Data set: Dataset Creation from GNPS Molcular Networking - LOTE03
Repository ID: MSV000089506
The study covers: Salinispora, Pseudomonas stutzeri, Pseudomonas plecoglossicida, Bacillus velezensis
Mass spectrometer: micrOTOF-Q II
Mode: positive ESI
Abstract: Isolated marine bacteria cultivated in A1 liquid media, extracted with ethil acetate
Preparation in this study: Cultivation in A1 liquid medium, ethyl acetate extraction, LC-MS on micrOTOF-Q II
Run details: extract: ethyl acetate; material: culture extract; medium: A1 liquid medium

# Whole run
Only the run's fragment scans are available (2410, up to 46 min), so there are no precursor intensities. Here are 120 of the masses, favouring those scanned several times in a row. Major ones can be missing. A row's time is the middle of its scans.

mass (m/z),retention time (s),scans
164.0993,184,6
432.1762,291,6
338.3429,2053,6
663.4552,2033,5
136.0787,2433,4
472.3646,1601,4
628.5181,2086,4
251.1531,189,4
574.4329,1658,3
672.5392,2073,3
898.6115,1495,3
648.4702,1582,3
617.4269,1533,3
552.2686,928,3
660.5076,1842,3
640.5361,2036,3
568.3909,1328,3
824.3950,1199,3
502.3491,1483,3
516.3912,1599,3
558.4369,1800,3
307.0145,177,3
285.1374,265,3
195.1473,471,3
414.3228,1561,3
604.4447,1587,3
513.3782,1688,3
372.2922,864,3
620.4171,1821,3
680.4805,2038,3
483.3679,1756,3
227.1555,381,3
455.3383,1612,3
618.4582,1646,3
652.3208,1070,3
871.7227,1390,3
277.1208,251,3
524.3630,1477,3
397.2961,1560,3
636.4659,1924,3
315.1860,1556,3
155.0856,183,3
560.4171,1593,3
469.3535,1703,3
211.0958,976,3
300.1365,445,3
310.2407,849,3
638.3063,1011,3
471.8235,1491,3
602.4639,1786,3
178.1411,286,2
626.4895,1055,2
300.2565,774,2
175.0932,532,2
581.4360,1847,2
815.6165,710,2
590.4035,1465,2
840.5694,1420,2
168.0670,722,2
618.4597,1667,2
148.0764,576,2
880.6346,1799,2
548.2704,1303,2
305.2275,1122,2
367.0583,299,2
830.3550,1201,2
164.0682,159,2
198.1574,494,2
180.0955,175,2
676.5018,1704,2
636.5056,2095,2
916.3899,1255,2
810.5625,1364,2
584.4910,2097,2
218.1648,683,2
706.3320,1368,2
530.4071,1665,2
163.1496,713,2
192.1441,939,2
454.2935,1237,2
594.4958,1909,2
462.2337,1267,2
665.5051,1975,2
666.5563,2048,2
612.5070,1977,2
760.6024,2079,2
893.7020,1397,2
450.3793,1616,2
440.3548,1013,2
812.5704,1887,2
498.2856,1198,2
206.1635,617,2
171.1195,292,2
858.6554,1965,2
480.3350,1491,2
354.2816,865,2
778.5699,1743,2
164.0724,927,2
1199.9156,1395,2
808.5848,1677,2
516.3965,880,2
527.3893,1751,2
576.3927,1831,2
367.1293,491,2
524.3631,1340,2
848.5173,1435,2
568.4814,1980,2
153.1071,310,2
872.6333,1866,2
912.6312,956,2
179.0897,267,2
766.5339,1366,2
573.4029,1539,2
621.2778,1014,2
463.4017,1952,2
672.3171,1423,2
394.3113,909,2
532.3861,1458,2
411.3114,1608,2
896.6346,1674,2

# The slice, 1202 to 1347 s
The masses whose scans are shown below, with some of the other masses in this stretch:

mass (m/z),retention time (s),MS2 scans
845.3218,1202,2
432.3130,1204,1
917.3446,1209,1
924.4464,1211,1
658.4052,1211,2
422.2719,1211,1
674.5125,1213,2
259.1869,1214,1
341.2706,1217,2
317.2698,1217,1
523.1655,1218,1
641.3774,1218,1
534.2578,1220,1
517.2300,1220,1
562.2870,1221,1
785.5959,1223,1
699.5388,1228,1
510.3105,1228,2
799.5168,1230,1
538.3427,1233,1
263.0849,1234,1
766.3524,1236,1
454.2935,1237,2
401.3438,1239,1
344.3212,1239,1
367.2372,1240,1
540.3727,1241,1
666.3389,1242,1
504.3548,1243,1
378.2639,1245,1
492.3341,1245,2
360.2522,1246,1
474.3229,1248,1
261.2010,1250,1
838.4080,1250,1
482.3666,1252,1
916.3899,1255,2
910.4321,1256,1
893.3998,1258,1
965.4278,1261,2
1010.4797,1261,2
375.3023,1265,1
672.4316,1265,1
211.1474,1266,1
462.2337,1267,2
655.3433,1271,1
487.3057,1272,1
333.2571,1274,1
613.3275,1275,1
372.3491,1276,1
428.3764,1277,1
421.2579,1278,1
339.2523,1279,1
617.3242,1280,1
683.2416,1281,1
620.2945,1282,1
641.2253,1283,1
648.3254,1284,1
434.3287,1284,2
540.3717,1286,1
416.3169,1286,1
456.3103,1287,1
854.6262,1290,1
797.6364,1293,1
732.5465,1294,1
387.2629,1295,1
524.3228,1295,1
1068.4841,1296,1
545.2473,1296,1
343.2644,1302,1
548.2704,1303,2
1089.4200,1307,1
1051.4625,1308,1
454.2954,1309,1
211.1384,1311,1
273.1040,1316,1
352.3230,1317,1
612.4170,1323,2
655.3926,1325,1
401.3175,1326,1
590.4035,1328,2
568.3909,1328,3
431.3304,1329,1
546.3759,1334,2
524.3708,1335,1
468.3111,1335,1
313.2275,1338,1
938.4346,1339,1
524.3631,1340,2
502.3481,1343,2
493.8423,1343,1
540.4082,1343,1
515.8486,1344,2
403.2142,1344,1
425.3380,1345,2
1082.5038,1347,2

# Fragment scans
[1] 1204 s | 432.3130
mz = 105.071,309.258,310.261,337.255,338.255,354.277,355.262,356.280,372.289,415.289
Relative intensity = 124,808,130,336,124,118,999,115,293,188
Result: Composition C26H42NO4+; not identified further.

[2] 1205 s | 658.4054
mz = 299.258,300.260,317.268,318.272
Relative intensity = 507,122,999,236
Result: Tentative composition C30H60NO14+.

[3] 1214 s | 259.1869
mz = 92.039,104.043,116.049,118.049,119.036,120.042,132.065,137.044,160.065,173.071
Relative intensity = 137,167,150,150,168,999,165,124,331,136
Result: No formula scored well. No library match.

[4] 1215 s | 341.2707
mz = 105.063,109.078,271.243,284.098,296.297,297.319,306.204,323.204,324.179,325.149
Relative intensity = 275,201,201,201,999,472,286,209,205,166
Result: Fragments with one fitting formula: 109.078 C6H9N2+. No formula scored well. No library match.

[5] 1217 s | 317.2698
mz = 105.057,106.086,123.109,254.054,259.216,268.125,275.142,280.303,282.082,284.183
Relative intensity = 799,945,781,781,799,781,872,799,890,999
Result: Fragments with one fitting formula: 106.086 C4H12NO2+. No formula scored well. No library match.

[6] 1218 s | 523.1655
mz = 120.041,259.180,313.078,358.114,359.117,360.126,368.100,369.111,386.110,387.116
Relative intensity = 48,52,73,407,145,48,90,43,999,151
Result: Tentative formulas, best first: C34H23N2O4+, score 0.20; C29H23N4O6+, score 0.10. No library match.

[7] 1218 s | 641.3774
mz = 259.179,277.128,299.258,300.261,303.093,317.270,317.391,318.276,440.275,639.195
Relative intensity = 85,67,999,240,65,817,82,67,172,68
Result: Composition C30H57O14+; not identified further. This ion alone may not settle the call.

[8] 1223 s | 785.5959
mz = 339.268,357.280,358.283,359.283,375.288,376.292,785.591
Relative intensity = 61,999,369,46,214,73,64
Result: Composition C48H81O8+; not identified further.

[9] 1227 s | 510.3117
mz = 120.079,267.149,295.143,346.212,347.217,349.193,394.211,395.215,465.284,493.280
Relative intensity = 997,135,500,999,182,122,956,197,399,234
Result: Precursor loses NH3 to 493.280. Likely formula C28H39N5O4 ([M+H]+, ion C28H40N5O4+).

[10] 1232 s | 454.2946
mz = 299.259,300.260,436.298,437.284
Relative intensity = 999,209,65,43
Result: Tentative composition C21H45NO7P+. Likely class: Glycerophospholipids.

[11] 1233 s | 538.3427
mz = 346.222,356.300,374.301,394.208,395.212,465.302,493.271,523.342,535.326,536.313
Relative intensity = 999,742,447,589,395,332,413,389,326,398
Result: No formula scored well. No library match.

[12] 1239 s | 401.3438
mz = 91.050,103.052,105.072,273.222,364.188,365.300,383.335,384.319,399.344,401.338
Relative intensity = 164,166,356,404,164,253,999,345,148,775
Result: Composition C27H45O2+; not identified further.
Ranked candidates for C27H44O2 [M+H]+:
  alfacalcidol, C=C1C(=CC=C2CCCC3(C)C2CCC3C(C)CCCC(C)C)CC(O)CC1O, p=0.32
  cholesta-5,7-dien-3beta,24S-diol, CC(C)C(O)CCC(C)C1CCC2C3=CC=C4CC(O)CCC4(C)C3CCC21C, p=0.06
  cholesta-5,7-dien-3beta,4beta-diol, CC(C)CCCC(C)C1CCC2C3=CC=C4C(O)C(O)CCC4(C)C3CCC21C, p=0.05
  not listed, p=0.57

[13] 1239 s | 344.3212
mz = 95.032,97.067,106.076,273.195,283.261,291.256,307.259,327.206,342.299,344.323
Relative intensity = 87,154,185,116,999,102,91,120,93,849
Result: Tentative formulas, best first: C20H42NO3+, score 0.09. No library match.

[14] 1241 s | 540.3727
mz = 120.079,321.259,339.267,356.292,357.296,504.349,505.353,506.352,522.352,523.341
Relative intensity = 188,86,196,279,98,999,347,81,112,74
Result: Tentative composition C33H50NO5+.

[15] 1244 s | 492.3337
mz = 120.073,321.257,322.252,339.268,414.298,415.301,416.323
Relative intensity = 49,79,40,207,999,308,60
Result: Likely formula C28H45NO6 ([M+H]+, ion C28H46NO6+).
Ranked candidates for C28H45NO6 [M+H]+:
  CC(=O)OC1CCC2(C)C(CCC3C2CC(O)C2(C)C(C(C)CCC(=O)NCC(=O)O)CCC32)C1 (in silico), p=0.09
  CC(=O)OC1CCC2(C)C(C1)CC(O)C1C2CCC2(C)C(C(C)CCC(=O)NCC(=O)O)CCC12 (in silico), p=0.03
  not listed, p=0.88

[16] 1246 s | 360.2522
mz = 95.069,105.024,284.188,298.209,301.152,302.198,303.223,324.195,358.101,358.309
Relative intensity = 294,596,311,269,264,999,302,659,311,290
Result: No formula scored well. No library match.

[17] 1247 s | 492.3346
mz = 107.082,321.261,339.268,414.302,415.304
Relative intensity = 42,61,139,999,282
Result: Likely formula C28H45NO6 ([M+H]+, ion C28H46NO6+).
Ranked candidates for C28H45NO6 [M+H]+:
  CC(=O)OC1CCC2(C)C(CCC3C2CC(O)C2(C)C(C(C)CCC(=O)NCC(=O)O)CCC32)C1 (in silico), p=0.09
  CC(=O)OC1CCC2(C)C(C1)CC(O)C1C2CCC2(C)C(C(C)CCC(=O)NCC(=O)O)CCC12 (in silico), p=0.03
  not listed, p=0.88

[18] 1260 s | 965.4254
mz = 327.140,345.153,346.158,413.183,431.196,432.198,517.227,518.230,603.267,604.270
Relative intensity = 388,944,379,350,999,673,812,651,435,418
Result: Tentative composition C44H69O23+. This ion alone may not settle the call.

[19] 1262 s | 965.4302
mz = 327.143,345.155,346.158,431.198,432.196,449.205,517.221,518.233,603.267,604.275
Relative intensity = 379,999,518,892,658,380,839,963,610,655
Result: Likely formula C44H68O23 ([M+H]+, ion C44H69O23+). This ion alone may not settle the call.

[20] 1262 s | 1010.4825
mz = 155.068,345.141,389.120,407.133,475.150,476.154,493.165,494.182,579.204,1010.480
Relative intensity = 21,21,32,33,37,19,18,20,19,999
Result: No formula scored well. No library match.

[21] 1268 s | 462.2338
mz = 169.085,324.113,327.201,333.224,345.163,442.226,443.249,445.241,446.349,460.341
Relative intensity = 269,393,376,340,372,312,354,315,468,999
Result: Precursor loses HF to 442.226. No formula scored well. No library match.

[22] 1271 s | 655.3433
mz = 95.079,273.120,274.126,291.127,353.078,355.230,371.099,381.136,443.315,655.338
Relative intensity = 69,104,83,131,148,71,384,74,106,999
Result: Tentative formulas, best first: C32H51N2O12+, score 0.08. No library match.

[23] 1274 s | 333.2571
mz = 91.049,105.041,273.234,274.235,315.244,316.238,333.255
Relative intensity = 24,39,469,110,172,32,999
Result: Precursor loses H2O to 315.244, C2H4O2 to 273.234. Tentative formulas, best first: C20H33N2O2+, score 0.40; C18H38O3P+, score 0.31. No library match.

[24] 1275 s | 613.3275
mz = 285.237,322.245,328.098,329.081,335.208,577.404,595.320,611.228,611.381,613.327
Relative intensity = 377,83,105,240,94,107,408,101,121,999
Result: Precursor loses H2O to 595.320. Tentative formulas, best first: C38H43F2N2O3+, score 0.76; C35H50O7P+, score 0.22. Top candidate: [M+H]+ of C38H42F2N2O3. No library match.

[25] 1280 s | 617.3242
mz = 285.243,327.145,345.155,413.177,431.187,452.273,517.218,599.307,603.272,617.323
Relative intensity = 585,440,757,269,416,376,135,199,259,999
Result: Precursor loses H2O to 599.307. No formula scored well. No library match.

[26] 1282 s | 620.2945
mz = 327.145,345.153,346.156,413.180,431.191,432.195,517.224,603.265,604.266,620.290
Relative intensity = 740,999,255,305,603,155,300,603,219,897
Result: Precursor loses NH3 to 603.265. Tentative composition C28H46NO14+.

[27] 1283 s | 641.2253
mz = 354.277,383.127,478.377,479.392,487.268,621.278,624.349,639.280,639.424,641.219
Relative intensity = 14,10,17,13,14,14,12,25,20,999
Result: Tentative composition C28H42KO14+. This ion alone may not settle the call.

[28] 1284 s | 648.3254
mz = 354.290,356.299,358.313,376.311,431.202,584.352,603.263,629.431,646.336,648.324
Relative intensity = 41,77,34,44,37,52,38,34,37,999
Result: Precursor loses C2H7N to 603.263. No formula scored well. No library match.

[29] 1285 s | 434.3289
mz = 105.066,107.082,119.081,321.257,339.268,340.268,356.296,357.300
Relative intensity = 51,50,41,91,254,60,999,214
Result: Likely formula C26H43NO4 ([M+H]+, ion C26H44NO4+).

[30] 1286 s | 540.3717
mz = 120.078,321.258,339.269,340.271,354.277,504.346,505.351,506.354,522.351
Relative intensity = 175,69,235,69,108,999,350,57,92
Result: Precursor loses 2 H2O to 504.346. [M+H]+ of C33H49NO5; probably Phe-DCA, CC(CCC(=O)NC(Cc1ccccc1)C(=O)O)C1CCC2C3CCC4CC(O)CCC4(C)C3CC(O)C12C or a near isomer.

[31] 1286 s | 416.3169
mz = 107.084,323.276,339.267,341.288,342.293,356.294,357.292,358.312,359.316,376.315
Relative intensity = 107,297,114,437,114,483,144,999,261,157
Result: Composition C26H42NO3+; not identified further. This ion alone may not settle the call.

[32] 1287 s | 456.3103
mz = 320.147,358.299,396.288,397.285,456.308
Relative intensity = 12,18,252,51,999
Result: Appears at about the same time as scan 29, and the two masses fit one molecule, C26H43NO4, as [M+H]+ there and [M+Na]+ here. The ion is then C26H43NNaO4+.

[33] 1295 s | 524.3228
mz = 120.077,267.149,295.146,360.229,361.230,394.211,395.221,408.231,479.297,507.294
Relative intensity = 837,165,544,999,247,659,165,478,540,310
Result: Precursor loses NH3 to 507.294, CH3NO to 479.297. No formula scored well. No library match.

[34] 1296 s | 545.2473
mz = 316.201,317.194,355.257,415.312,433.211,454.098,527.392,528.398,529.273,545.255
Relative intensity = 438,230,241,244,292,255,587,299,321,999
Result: No formula scored well. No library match.

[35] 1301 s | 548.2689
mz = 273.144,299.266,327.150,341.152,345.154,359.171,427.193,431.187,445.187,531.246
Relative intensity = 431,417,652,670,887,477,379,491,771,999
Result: No formula scored well. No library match.

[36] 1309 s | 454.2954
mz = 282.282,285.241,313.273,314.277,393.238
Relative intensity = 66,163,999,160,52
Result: Lipid: LPE 16:0 (C21H44NO7P, [M+H]+).

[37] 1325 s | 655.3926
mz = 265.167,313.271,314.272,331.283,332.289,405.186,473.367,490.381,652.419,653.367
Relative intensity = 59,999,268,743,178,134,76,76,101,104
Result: Precursor loses C12H20O10 to 331.283. Tentative formulas, best first: C35H61O7P2+, score 0.19. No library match.

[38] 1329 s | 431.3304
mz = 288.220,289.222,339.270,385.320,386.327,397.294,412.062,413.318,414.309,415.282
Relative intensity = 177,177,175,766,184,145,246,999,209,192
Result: Precursor loses H2O to 413.318, CH2O2 to 385.320. Tentative formulas, best first: C26H43N2O3+, score 0.26. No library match.

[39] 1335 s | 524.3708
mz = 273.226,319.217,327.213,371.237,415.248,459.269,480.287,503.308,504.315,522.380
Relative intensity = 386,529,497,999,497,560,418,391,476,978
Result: No formula scored well. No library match.

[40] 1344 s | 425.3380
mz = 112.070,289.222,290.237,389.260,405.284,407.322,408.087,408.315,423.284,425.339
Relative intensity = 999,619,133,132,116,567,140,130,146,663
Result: No formula scored well. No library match.

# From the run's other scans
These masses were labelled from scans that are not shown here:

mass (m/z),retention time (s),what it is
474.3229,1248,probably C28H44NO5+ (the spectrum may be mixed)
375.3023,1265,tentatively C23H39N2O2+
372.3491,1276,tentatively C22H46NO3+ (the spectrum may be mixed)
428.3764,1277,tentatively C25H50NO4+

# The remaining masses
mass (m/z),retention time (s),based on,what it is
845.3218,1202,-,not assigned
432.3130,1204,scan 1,C26H42NO4+
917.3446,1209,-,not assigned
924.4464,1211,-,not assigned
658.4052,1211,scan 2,tentatively C30H60NO14+
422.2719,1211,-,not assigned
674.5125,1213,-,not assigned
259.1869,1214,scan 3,not assigned
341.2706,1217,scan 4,not assigned
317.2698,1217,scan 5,not assigned
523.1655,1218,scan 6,not assigned
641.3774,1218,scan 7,probably C30H57O14+
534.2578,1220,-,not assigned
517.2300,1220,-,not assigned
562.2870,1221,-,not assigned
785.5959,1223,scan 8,C48H81O8+
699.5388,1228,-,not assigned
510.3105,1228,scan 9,probably C28H39N5O4 [M+H]+
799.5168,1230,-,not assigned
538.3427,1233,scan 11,not assigned
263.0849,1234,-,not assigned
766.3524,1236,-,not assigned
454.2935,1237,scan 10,tentatively C21H45NO7P+
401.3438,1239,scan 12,C27H45O2+
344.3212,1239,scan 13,not assigned
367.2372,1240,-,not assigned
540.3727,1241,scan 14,tentatively C33H50NO5+
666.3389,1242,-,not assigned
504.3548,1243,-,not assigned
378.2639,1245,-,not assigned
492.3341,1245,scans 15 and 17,probably C28H45NO6 [M+H]+
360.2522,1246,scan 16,not assigned
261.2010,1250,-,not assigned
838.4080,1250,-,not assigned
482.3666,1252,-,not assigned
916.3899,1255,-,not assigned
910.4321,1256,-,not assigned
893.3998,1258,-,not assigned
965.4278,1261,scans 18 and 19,probably C44H68O23 [M+H]+
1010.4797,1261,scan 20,not assigned
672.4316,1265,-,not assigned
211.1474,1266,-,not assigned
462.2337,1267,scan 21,not assigned
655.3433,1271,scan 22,not assigned
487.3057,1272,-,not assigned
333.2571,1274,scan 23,not assigned
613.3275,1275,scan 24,not assigned
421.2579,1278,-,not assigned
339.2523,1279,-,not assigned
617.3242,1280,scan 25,not assigned
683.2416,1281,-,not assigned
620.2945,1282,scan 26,tentatively C28H46NO14+
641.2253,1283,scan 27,tentatively C28H42KO14+
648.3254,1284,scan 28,not assigned
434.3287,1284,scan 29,probably C26H43NO4 [M+H]+
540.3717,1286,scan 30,"likely Phe-DCA or an isomer, C33H49NO5 [M+H]+"
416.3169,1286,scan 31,probably C26H42NO3+
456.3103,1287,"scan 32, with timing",probably [M+Na]+ of the molecule that gives 434.3287 (C26H43NO4)
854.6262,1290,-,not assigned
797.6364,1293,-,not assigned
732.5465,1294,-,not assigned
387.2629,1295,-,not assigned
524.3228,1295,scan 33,not assigned
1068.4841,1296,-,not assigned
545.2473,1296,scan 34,not assigned
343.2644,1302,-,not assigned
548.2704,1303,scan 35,not assigned
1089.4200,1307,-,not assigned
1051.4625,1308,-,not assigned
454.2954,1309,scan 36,"LPE 16:0, C21H44NO7P [M+H]+"
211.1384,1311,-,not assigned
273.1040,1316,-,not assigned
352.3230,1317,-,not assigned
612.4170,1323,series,"probably a PEG-type polymer or detergent, one of a series 44.026 Da apart in neutral mass"
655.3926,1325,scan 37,not assigned
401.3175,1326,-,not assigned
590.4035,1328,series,"probably a PEG-type polymer or detergent, one of a series 44.026 Da apart in neutral mass"
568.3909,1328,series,"probably a PEG-type polymer or detergent, one of a series 44.026 Da apart in neutral mass"
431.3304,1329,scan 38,not assigned
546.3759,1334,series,"probably a PEG-type polymer or detergent, one of a series 44.026 Da apart in neutral mass"
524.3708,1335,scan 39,not assigned
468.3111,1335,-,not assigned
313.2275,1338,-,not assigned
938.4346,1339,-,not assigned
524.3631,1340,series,"probably a PEG-type polymer or detergent, one of a series 44.026 Da apart in neutral mass"
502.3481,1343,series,"probably a PEG-type polymer or detergent, one of a series 44.026 Da apart in neutral mass"
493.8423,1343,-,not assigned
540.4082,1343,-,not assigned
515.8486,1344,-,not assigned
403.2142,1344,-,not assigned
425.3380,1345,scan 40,not assigned
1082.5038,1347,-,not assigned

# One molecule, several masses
- At 1284 s, 2 masses probably come from one molecule, C26H43NO4: 434.3287 [M+H]+ and 456.3103 [M+Na]+.